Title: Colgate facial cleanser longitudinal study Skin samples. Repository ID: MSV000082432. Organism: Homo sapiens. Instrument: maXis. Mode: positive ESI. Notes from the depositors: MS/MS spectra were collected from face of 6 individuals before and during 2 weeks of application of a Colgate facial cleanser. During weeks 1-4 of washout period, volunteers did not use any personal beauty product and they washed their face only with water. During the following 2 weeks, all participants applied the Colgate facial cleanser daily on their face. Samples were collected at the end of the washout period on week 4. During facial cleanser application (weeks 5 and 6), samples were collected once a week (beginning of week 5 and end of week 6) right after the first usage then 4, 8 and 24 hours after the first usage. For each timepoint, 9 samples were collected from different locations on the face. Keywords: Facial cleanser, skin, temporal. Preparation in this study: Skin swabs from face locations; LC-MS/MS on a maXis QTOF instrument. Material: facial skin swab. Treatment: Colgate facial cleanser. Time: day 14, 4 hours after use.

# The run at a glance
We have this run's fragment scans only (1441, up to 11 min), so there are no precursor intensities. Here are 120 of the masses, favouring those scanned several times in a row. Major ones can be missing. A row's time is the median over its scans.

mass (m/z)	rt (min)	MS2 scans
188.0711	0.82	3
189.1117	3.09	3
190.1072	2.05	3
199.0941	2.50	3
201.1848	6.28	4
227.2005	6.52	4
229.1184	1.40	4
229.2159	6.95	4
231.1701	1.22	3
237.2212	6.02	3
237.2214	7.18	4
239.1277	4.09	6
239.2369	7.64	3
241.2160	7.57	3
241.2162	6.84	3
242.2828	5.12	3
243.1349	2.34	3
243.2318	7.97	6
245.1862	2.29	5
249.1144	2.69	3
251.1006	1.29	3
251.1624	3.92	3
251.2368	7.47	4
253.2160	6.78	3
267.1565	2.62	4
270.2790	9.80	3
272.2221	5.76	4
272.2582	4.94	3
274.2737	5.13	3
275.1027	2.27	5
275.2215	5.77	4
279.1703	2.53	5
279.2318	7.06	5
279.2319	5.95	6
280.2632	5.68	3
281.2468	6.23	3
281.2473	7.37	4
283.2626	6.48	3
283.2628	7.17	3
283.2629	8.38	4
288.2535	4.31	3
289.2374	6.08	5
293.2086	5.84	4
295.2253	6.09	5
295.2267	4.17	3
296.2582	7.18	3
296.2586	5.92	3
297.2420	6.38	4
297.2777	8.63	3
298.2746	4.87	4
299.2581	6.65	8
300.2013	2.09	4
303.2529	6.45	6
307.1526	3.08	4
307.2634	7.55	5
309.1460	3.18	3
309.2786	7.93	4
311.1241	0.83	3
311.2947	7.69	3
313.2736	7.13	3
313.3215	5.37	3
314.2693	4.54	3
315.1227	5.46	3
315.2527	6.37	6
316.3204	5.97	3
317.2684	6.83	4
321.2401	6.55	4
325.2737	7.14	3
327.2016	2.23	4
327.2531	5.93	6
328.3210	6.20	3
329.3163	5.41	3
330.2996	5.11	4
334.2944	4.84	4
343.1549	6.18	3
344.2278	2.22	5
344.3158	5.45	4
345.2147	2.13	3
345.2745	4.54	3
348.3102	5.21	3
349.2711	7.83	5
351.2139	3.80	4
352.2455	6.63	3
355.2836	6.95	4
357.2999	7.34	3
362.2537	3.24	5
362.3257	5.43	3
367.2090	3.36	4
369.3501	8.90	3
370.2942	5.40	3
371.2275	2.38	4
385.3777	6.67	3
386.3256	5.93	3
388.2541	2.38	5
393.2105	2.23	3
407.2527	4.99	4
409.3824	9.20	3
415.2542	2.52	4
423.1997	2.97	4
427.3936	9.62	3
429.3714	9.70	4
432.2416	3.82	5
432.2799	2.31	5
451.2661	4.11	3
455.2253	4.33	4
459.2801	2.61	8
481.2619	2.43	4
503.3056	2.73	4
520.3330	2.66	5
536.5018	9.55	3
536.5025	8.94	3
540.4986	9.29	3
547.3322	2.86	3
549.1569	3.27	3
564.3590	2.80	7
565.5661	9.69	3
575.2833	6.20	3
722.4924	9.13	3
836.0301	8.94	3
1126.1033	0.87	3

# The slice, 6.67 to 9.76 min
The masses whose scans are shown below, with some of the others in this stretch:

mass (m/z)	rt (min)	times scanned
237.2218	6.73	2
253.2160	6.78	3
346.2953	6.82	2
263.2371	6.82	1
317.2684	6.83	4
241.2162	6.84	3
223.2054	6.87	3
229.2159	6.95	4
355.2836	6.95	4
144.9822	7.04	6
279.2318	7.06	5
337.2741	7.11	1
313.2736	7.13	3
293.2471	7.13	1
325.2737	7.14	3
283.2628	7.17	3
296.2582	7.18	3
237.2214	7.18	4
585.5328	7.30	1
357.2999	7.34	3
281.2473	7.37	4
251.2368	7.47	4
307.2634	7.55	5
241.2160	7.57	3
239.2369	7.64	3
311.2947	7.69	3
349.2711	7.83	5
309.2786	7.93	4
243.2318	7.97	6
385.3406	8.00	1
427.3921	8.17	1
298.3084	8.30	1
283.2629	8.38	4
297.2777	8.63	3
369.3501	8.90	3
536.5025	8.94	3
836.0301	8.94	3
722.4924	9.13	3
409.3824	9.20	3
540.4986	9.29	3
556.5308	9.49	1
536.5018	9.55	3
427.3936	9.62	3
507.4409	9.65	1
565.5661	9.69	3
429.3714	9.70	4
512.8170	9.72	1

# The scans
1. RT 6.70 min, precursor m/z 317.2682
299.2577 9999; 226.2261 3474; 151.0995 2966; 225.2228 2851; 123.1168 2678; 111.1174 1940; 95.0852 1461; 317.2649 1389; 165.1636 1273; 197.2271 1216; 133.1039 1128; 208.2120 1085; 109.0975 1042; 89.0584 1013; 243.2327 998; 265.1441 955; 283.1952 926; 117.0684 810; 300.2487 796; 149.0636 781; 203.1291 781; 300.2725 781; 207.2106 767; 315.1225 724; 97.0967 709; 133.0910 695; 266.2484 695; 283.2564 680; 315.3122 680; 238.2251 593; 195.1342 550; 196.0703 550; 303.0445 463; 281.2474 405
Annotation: A weak lead: MG 15:0, C18H36O4, [M+H]+. (p = 0.58).
Assigned peaks:
  m/z 95.0852 C7H11+
  m/z 111.1174 C8H15+
  m/z 117.0684 C9H9+
  m/z 123.1168 C9H15+
  m/z 165.1636 C12H21+
  m/z 197.2271 C14H29+ (C4H8O4 lost)
  m/z 203.1291 C10H19O4+ (C8H18 lost)
  m/z 207.2106 C15H27+
  m/z 225.2228 C15H29O+ (C3H8O3 lost)
  m/z 243.2327 C15H31O2+ (C3H6O2 lost)
  m/z 281.2474 C18H33O2+ (2 H2O lost)
  m/z 299.2577 C18H35O3+ (H2O lost)
  m/z 317.2649 precursor

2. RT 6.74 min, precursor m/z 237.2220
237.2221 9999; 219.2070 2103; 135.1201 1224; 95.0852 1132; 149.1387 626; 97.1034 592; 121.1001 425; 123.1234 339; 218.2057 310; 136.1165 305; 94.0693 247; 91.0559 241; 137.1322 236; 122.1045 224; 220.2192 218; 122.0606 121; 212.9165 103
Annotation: Likely formula C16H28O ([M+H]+, ion C16H29O+).

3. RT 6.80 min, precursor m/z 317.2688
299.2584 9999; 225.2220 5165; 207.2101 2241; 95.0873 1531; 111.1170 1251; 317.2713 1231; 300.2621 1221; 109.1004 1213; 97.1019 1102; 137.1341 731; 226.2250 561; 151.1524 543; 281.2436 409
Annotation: Probably MG 15:0, C18H36O4, as [M+H]+. (p = 0.80).
Assigned peaks:
  m/z 97.1019 C7H13+
  m/z 109.1004 C8H13+
  m/z 111.1170 C8H15+
  m/z 207.2101 C15H27+
  m/z 225.2220 C15H29O+ (C3H8O3 lost)
  m/z 299.2584 C18H35O3+ (H2O lost)
  m/z 317.2713 precursor

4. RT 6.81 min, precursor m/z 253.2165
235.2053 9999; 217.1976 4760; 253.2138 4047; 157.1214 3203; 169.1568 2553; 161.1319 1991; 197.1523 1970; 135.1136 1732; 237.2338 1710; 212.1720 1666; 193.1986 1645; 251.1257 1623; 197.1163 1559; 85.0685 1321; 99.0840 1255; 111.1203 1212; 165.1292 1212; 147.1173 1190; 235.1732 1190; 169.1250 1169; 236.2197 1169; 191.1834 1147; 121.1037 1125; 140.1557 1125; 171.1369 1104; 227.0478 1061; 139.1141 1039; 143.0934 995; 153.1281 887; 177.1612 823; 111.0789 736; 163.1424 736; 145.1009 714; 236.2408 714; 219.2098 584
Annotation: Likely formula C16H28O2 ([M+H]+, ion C16H29O2+). Some main peaks are unassigned, so the spectrum may be mixed.

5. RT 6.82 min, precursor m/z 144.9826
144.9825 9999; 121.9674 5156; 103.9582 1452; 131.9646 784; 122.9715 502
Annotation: Best ion formula, uncertain: C5H2N2NaS+. A better scan would help confirm this.

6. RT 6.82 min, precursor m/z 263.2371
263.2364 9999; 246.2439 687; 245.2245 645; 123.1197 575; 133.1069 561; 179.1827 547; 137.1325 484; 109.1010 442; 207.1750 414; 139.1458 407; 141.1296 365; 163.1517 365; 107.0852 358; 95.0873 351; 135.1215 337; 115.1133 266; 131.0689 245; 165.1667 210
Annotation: The ion is C18H31O+.

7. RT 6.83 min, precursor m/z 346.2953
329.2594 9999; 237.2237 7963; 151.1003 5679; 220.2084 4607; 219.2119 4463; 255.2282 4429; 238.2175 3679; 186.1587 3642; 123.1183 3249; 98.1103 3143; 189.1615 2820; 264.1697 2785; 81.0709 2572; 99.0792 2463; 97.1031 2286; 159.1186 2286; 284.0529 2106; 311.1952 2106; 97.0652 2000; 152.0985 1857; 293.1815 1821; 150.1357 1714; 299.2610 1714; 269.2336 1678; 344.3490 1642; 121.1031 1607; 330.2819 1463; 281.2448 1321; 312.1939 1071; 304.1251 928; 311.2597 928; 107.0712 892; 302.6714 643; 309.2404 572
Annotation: The ion is C19H40NO4+. Another ion of the same compound would help confirm this. Some main peaks are unassigned, so the spectrum may be mixed.

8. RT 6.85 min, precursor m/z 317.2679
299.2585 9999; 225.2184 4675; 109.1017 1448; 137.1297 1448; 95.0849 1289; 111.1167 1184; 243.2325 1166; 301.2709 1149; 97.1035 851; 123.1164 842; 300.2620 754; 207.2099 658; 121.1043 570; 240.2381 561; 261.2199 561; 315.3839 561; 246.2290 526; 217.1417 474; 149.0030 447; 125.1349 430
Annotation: Probably MG 15:0, C18H36O4, as [M+H]+. (p = 0.79).
Assigned peaks:
  m/z 95.0849 C7H11+
  m/z 109.1017 C8H13+
  m/z 111.1167 C8H15+
  m/z 123.1164 C9H15+
  m/z 207.2099 C15H27+
  m/z 217.1417 C11H21O4+ (C7H16 lost)
  m/z 243.2325 C15H31O2+ (C3H6O2 lost)
  m/z 299.2585 C18H35O3+ (H2O lost)

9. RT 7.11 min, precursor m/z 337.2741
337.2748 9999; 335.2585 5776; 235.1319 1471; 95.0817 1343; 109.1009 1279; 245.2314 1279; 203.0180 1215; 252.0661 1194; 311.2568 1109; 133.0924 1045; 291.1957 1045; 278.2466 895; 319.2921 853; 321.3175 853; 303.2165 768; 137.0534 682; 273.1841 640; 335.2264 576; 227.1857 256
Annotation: Best ion formula, uncertain: C21H37O3+.

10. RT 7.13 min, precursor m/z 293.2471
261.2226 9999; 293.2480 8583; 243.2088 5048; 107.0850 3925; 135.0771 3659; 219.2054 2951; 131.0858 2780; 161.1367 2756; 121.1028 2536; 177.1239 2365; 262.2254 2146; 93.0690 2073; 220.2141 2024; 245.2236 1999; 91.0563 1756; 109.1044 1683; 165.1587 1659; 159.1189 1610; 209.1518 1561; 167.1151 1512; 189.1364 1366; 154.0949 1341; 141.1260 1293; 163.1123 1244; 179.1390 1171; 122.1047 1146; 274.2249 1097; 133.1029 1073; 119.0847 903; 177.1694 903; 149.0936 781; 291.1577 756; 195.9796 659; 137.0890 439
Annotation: A weak lead: FA 18:3 methyl ester, C19H32O2, [M+H]+.

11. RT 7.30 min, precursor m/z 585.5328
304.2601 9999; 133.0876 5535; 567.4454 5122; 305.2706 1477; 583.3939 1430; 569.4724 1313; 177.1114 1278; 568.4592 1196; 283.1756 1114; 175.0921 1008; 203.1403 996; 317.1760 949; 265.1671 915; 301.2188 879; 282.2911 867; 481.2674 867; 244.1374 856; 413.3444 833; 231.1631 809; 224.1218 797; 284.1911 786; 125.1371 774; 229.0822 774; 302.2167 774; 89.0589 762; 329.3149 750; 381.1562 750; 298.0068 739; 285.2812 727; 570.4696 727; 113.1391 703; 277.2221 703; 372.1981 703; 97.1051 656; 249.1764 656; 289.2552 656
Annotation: The ion is C36H70N2NaO2+. A better scan would help confirm this. (p = 0.92).
Assigned peaks:
  m/z 203.1403 C12H20NaO+
  m/z 304.2601 C18H35NNaO+

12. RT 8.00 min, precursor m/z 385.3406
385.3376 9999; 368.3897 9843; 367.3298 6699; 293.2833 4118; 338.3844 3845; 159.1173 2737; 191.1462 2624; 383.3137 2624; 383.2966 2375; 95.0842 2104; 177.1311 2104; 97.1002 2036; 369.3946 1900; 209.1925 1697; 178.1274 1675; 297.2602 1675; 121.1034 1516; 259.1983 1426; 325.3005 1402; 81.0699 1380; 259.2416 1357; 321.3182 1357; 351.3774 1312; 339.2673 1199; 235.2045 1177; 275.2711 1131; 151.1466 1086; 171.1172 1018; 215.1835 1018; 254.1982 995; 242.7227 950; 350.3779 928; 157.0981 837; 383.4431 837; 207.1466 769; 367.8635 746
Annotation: Neutral losses: H2O to 367.3298. Low-mass fragments fit 171.1172 C13H15+, 159.1173 C12H15+, 97.1002 C7H13+, 81.0699 C6H9+.

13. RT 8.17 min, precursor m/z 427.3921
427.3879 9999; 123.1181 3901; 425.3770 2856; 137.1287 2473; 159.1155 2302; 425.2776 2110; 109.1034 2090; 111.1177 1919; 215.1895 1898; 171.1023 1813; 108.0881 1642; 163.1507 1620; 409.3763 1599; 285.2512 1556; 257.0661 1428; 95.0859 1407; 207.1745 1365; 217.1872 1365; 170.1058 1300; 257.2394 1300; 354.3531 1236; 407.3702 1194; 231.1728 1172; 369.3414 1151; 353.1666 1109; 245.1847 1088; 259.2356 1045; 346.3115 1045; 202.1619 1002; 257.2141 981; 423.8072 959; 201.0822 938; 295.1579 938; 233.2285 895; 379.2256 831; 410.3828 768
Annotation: Low-mass fragments fit 111.1177 C8H15+, 95.0859 C7H11+.

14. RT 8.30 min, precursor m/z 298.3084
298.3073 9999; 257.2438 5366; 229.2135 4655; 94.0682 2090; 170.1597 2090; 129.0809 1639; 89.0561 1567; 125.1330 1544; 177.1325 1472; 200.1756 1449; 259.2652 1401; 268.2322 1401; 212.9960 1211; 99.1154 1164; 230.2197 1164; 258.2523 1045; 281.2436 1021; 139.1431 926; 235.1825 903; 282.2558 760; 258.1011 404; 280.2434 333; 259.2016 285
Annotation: Best ion formula, uncertain: C19H40NO+. A better scan would help confirm this. Some main peaks are unassigned, so the spectrum may be mixed.

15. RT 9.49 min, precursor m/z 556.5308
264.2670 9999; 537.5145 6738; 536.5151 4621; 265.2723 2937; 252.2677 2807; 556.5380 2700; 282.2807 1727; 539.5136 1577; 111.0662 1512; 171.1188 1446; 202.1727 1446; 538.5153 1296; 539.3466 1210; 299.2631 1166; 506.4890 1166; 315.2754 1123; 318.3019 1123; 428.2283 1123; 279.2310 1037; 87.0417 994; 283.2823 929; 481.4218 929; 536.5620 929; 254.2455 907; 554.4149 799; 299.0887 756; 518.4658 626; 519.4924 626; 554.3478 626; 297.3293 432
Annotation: A weak lead: Cer 34:0;O3, C34H69NO4, [M+H]+. (p = 0.60).
Assigned peaks:
  m/z 252.2677 C17H34N+
  m/z 254.2455 C16H32NO+
  m/z 264.2670 C18H34N+
  m/z 279.2310 C18H31O2+
  m/z 282.2807 C18H36NO+
  m/z 318.3019 C18H40NO3+
  m/z 506.4890 C33H64NO2+

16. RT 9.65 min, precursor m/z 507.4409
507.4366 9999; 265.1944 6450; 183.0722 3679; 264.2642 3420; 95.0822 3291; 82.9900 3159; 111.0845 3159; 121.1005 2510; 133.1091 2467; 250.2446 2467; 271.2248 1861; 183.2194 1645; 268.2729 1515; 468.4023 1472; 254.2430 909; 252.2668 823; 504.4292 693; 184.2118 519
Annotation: Best ion formula, uncertain: C32H59O4+.

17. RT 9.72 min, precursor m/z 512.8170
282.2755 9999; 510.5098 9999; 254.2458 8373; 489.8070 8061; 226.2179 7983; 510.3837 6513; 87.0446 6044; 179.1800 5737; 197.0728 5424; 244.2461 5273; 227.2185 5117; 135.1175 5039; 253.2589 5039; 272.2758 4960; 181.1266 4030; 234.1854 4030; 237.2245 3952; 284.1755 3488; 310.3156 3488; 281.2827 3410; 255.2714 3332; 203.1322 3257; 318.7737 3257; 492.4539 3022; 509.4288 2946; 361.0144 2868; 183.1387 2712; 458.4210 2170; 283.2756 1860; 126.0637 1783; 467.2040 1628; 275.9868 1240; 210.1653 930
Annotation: Low-mass fragments fit 135.1175 C10H15+, 87.0446 C4H7O2+.

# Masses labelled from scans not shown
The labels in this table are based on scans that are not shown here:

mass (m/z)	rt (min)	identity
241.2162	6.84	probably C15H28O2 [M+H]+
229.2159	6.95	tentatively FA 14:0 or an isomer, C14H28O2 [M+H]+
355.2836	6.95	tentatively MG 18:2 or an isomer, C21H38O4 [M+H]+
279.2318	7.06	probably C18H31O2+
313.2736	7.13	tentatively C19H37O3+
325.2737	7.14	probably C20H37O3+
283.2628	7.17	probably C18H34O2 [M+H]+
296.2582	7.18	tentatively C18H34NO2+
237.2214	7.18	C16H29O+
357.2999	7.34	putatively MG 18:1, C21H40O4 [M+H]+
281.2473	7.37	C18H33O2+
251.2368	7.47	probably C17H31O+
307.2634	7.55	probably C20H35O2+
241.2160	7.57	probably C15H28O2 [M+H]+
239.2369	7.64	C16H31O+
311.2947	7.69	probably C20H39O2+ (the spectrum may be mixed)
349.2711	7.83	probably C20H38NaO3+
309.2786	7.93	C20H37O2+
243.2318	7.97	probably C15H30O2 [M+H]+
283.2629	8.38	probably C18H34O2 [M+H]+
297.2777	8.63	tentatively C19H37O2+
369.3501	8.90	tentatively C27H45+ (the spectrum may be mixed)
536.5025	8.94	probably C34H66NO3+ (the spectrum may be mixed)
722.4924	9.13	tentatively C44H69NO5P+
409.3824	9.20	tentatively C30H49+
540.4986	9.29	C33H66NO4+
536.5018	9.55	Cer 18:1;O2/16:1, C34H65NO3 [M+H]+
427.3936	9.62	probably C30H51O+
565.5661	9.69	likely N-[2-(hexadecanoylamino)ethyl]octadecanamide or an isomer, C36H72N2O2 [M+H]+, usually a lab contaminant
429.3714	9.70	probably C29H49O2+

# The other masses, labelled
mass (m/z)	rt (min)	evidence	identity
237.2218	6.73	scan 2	probably C16H28O [M+H]+
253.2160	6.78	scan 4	probably C16H28O2 [M+H]+ (the spectrum may be mixed)
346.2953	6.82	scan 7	probably C19H40NO4+ (the spectrum may be mixed)
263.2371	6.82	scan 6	probably C18H31O+
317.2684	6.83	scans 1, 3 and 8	likely MG 15:0, C18H36O4 [M+H]+
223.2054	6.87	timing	probably [M+H-H2O]+ of the molecule that gives 241.2162 (C15H28O2)
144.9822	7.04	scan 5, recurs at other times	tentatively C5H2N2NaS+ (perhaps background, or a peak's tail)
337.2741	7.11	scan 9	tentatively C21H37O3+
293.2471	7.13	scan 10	tentatively FA 18:3 methyl ester, C19H32O2 [M+H]+
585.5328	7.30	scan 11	probably C36H70N2NaO2+
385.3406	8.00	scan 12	no label
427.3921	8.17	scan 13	no label
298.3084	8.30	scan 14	tentatively C19H40NO+ (the spectrum may be mixed)
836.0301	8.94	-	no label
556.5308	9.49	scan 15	tentatively Cer 34:0;O3, C34H69NO4 [M+H]+
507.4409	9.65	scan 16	tentatively C32H59O4+
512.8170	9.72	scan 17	no label

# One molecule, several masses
- At 6.84 min, 2 masses probably come from one molecule, C15H28O2: 241.2162 [M+H]+ and 223.2054 [M+H-H2O]+.